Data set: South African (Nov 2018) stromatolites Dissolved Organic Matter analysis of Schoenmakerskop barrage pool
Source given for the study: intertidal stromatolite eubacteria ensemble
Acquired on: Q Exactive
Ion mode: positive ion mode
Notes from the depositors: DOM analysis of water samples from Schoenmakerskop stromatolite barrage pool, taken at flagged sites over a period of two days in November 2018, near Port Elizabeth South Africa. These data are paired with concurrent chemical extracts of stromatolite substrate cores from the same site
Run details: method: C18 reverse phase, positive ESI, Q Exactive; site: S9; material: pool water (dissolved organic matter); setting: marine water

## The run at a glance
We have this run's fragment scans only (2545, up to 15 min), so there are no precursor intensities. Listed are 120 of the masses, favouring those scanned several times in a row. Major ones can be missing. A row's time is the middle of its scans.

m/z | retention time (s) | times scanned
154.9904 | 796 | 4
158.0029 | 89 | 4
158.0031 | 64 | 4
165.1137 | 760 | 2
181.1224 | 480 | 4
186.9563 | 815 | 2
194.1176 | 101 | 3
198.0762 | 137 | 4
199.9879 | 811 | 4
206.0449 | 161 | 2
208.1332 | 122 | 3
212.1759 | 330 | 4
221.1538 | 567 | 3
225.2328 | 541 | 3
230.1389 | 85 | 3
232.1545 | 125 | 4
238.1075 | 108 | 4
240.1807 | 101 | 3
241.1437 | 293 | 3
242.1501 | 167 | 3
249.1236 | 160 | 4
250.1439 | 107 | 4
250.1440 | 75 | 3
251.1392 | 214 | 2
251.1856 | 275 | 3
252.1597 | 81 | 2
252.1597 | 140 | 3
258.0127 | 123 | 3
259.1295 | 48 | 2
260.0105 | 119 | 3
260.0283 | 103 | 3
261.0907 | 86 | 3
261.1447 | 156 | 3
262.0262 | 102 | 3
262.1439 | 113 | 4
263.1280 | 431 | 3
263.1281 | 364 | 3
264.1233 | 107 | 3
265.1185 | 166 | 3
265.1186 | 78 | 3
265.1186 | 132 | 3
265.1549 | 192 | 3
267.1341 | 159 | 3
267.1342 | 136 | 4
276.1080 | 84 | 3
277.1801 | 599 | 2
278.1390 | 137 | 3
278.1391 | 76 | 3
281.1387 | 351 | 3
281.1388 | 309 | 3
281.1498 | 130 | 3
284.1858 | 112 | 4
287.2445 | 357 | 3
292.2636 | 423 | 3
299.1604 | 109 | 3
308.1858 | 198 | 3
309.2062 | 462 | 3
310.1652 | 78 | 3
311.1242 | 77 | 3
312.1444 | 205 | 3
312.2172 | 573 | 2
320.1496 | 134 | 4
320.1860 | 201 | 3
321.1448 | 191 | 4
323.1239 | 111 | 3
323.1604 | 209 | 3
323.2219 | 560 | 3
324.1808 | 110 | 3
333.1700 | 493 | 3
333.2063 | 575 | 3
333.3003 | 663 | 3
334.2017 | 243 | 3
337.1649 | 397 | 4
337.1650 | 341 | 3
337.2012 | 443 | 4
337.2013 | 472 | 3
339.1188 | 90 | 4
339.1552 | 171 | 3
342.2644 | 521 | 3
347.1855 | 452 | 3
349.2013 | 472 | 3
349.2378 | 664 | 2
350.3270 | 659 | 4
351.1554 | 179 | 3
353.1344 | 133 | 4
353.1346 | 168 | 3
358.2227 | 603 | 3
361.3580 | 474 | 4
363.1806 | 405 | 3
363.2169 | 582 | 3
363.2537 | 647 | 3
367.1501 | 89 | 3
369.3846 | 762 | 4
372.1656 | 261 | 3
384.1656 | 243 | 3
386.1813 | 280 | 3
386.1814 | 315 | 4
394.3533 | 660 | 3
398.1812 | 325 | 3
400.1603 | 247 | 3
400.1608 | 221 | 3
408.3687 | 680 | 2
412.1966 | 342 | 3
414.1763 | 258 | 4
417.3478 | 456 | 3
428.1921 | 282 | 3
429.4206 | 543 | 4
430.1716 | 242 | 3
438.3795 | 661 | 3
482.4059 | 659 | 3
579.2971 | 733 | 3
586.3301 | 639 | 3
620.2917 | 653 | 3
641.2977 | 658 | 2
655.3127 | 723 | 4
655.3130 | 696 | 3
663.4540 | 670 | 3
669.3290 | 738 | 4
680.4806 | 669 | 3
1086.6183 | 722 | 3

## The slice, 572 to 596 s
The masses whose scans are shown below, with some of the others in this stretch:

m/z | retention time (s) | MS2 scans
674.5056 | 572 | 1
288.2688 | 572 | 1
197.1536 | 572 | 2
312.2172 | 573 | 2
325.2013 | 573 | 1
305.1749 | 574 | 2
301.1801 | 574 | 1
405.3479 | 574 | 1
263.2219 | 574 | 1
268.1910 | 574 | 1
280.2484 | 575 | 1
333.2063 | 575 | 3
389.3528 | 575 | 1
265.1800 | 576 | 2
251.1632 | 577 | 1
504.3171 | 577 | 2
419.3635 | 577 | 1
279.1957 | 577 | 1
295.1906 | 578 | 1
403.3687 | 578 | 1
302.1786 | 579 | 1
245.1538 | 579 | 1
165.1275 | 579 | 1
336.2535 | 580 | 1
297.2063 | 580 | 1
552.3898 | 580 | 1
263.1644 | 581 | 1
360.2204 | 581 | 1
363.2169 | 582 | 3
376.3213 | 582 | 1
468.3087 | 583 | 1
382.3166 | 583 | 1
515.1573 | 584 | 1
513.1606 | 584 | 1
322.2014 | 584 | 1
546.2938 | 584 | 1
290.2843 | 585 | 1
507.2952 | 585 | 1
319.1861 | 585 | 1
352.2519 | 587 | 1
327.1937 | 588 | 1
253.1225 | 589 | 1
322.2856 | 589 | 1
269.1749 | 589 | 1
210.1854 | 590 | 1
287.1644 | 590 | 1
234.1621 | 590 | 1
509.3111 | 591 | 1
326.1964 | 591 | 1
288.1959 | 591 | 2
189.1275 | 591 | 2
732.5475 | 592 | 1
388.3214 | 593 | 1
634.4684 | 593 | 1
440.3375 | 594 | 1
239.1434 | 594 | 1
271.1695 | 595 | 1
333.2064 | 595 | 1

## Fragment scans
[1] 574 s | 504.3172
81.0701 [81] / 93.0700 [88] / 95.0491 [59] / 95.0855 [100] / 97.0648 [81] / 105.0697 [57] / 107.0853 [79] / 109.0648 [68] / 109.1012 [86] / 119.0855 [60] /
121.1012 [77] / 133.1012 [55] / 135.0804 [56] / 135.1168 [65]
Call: Best ion formula, uncertain: C25H46NO9+.

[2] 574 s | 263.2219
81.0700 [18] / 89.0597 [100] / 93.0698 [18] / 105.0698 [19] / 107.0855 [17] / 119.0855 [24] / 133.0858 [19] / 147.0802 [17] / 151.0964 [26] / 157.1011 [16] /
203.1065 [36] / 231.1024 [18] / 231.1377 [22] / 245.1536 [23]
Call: Ion C14H31O4+, likely [M+H]+ of C14H30O4; structure open. Class: Organooxygen compounds.
Chance of each structure for C14H30O4 [M+H]+: 2-[2-(2-octoxyethoxy)ethoxy]ethanol, CCCCCCCCOCCOCCOCCO: 19% | other: 81%

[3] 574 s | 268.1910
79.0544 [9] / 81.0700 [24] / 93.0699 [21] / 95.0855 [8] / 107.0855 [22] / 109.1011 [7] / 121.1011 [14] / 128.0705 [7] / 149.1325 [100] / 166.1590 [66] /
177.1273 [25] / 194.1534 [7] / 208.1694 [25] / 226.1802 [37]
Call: The ion is C15H26NO3+.

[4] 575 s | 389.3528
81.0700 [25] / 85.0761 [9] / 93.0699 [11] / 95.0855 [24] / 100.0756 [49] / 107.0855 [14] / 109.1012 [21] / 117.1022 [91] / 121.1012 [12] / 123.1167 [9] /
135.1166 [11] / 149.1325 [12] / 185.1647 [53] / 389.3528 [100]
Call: The ion is C25H45N2O+. Class: Prenol lipids.

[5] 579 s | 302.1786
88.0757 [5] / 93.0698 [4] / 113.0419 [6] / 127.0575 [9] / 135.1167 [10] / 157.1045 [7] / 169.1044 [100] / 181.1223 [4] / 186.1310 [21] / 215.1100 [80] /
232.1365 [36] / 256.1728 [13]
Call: Ion C15H28NO3S+, likely [M+H]+ of C15H27NO3S; structure open.

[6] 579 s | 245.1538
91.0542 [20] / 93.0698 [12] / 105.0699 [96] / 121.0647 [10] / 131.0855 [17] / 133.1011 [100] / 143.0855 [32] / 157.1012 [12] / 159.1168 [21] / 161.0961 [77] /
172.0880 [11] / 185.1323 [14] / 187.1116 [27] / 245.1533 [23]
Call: The ion is C16H21O2+.

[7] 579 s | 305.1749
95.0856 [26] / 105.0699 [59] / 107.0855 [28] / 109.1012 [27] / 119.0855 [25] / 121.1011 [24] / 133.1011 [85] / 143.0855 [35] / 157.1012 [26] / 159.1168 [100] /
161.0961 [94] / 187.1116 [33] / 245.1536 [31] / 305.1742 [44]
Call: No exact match. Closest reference: Eremofortin B, CC(C)=C1CC2(C)C(=CC1=O)C1OC1C(O)C2C ([M+H]+ 249.1485), shifted by +56.0262 (+C3H4O). So [M+H]+ of C18H24O4. Treat the relationship as a lead only.

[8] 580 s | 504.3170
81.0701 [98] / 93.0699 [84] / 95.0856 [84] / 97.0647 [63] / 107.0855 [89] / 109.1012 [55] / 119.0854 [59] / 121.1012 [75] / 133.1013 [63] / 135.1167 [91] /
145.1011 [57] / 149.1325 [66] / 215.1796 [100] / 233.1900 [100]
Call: The ion is C25H46NO9+.

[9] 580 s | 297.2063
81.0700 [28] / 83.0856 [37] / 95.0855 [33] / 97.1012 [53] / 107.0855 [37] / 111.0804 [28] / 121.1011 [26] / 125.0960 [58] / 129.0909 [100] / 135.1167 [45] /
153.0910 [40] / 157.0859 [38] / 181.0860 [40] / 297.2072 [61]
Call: Best ion formula, uncertain: C17H29O4+.

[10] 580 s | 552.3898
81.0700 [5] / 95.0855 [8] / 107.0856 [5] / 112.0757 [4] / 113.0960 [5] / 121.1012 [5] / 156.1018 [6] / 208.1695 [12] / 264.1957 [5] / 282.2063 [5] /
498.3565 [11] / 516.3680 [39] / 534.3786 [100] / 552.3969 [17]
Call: The ion is C31H54NO7+.

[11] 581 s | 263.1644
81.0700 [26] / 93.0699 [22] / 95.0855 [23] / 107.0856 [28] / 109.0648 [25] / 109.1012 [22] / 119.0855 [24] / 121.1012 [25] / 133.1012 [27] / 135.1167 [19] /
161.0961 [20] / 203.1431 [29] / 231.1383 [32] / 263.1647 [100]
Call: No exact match. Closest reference: Walleminone, C=C1CC(O)C(O)C(C)C(=O)CC2C1CC2(C)C ([M+H-H2O]+ 235.1693), shifted by +27.9949 (+CO). Ion formula C16H23O3+. The scaffold is a hypothesis.

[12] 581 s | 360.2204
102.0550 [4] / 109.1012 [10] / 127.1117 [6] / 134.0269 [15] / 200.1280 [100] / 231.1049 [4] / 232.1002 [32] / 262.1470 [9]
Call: Best ion formula, uncertain: C18H34NO4S+.

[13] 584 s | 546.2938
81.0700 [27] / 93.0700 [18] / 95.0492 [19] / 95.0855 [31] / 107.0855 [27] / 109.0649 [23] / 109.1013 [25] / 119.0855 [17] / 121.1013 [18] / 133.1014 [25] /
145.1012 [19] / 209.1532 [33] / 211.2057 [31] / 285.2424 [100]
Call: A weak lead: SQMG 14:0, C23H44O11S, [M+NH4]+.

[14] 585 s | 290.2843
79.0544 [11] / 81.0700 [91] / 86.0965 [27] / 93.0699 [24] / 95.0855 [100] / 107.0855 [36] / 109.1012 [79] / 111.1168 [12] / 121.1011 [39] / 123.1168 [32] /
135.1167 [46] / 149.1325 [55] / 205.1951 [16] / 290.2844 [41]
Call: The ion is C20H36N+.

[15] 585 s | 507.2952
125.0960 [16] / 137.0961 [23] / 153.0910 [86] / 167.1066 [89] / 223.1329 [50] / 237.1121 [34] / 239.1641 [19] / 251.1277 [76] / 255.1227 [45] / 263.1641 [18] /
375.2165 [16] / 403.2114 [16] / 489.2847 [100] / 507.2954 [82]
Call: The ion is C28H43O8+. Class: Pyrans.

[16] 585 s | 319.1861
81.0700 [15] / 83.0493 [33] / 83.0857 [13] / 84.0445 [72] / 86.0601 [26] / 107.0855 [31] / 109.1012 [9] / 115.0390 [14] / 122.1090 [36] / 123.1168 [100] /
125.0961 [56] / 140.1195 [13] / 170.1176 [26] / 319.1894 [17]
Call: Small ions: 125.0961 C8H13O+, 123.1168 C9H15+, 107.0855 C8H11+, 84.0445 C4H6NO+, 83.0493 C5H7O+. Possible markers: 84.0445 (glutamate or glutamine fragment). Candidate ion formulas, none certain: C14H27N2O6+, score 0.36. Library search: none.

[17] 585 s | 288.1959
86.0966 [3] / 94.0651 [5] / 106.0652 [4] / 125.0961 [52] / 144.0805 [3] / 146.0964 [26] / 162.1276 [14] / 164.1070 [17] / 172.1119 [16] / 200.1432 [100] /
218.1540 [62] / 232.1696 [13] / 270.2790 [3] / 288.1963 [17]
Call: The ion is C18H26NO2+.

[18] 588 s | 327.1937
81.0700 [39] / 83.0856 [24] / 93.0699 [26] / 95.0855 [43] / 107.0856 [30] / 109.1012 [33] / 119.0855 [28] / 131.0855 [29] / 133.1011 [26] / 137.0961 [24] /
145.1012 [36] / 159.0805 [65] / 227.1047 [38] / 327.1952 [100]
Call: Best ion formula, uncertain: C21H27O3+.

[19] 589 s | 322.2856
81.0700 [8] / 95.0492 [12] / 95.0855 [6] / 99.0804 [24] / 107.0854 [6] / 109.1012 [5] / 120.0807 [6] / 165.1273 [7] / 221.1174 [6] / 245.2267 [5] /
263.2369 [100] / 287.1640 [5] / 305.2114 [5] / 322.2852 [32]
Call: The ion is C19H36N3O+.

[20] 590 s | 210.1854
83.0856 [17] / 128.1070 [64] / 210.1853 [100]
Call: Ion C13H24NO+, likely [M+H]+ of C13H23NO; structure open.
Chance of each structure for C13H23NO [M+H]+: N,N-dicyclohexylformamide, O=CN(C1CCCCC1)C1CCCCC1: 5% | N-cyclohexylcyclohexanecarboxamide, O=C(NC1CCCCC1)C1CCCCC1: 5% | other: 90%

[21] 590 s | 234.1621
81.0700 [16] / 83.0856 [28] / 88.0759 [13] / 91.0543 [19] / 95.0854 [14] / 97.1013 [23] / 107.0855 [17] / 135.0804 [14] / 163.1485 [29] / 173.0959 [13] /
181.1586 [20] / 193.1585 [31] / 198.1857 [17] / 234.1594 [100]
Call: Best ion formula, uncertain: C13H20N3O+.

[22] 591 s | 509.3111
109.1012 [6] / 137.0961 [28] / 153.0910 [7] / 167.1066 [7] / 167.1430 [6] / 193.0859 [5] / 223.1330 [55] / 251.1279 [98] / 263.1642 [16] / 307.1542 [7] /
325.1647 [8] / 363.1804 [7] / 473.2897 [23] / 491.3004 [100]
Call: The ion is C28H45O8+.

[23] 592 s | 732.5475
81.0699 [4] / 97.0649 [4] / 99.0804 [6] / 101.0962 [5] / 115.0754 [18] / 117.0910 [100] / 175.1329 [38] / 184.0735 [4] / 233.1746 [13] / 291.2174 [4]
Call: Tentatively PPG (12), CC(O)COC(C)COC(C)COC(C)COC(C)COC(C)COC(C)COC(C)COC(C)COC(C)COC(C)COC(C)CO (C36H74O13, [M+NH4]+).
Chance of each structure for C36H74O13 [M+NH4]+: PPG (12), CC(O)COC(C)COC(C)COC(C)COC(C)COC(C)COC(C)COC(C)COC(C)COC(C)COC(C)COC(C)CO: 67% | OCCCOCCCOCCCOCCCOCCCOCCCOCCCOCCCOCCCOCCCOCCCOCCCO: 5% | other: 28%

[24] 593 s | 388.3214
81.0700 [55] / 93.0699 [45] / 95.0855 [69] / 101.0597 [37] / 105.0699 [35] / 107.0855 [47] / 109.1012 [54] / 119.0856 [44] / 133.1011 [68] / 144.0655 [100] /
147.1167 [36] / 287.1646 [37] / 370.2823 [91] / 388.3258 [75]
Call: Small ions: 144.0655 C6H10NO3+, 133.1011 C10H13+, 109.1012 C8H13+, 95.0855 C7H11+, 81.0700 C6H9+. No formula scored well. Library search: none.

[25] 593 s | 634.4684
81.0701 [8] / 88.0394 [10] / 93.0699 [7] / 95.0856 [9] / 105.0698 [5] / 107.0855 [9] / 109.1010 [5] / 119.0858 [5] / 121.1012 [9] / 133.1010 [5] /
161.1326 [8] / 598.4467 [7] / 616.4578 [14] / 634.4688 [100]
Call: The ion is C37H64NO7+.

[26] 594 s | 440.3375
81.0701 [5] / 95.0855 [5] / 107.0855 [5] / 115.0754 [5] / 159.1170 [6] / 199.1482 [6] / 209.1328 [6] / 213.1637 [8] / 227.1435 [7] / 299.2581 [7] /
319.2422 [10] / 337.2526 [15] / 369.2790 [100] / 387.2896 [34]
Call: [M+NH4]+ of C25H42O5. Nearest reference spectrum Cholic Acid, Methyl Ester, COC(=O)CCC(C)C1CCC2C3C(O)CC4CC(O)CCC4(C)C3CC(O)C12C; the fit is partial, so an isomer is as likely.

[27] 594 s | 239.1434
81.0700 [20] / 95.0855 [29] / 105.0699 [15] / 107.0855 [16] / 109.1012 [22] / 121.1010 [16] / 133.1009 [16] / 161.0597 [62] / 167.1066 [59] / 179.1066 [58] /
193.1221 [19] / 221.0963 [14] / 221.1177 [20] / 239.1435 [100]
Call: Best ion formula, uncertain: C17H19O+.

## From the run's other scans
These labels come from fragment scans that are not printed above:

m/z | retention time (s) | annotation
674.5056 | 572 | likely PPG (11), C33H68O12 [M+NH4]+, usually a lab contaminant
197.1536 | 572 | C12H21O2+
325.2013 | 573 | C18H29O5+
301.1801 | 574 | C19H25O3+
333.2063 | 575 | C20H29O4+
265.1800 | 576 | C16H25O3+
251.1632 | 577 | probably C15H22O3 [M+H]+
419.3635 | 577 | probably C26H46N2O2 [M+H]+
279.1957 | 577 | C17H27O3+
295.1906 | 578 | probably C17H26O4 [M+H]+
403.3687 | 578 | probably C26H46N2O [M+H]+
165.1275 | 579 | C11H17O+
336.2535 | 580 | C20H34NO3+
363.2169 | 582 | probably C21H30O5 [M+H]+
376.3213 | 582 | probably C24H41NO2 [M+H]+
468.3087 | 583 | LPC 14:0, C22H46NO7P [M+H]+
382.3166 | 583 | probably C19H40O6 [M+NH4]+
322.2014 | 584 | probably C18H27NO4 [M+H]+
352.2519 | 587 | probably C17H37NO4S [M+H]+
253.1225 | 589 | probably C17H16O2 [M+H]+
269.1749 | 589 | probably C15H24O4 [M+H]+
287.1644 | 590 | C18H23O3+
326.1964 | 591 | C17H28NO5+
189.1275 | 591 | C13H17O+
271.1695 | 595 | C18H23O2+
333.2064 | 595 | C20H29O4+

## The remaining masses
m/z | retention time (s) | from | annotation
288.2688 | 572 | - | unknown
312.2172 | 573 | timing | probably [M+NH4]+ of the molecule that gives 295.1906 (C17H26O4)
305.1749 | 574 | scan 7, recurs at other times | probably C18H24O4 [M+H]+ (perhaps background, or a peak's tail)
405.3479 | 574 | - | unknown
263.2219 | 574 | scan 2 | probably C14H30O4 [M+H]+
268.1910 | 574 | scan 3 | C15H26NO3+
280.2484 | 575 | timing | probably [M+NH4]+ of the molecule that gives 263.2219 (C14H30O4)
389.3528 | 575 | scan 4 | C25H45N2O+
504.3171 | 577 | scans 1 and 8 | tentatively C25H46NO9+
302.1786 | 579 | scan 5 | probably C15H27NO3S [M+H]+
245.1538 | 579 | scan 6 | C16H21O2+
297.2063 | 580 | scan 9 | tentatively C17H29O4+
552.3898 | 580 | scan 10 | C31H54NO7+
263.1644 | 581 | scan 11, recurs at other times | C16H23O3+ (perhaps background, or a peak's tail)
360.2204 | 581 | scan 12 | tentatively C18H34NO4S+
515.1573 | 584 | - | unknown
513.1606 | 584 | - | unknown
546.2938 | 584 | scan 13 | tentatively SQMG 14:0, C23H44O11S [M+NH4]+
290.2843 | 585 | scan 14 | C20H36N+
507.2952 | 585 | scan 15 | C28H43O8+
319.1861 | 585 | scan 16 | unknown
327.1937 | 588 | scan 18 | tentatively C21H27O3+
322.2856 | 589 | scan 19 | C19H36N3O+
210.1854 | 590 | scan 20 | probably C13H23NO [M+H]+
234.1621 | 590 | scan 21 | tentatively C13H20N3O+
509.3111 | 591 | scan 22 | C28H45O8+
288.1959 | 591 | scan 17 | C18H26NO2+
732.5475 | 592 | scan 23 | tentatively PPG (12), C36H74O13 [M+NH4]+, usually a lab contaminant
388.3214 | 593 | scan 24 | unknown
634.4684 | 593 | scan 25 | C37H64NO7+
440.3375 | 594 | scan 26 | tentatively Cholic Acid, Methyl Ester or an isomer, C25H42O5 [M+NH4]+
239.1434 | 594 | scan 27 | tentatively C17H19O+

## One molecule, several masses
- At 574 s, 2 masses probably come from one molecule, C14H30O4: 263.2219 [M+H]+ and 280.2484 [M+NH4]+.
- At 578 s, 2 masses probably come from one molecule, C17H26O4: 295.1906 [M+H]+ and 312.2172 [M+NH4]+.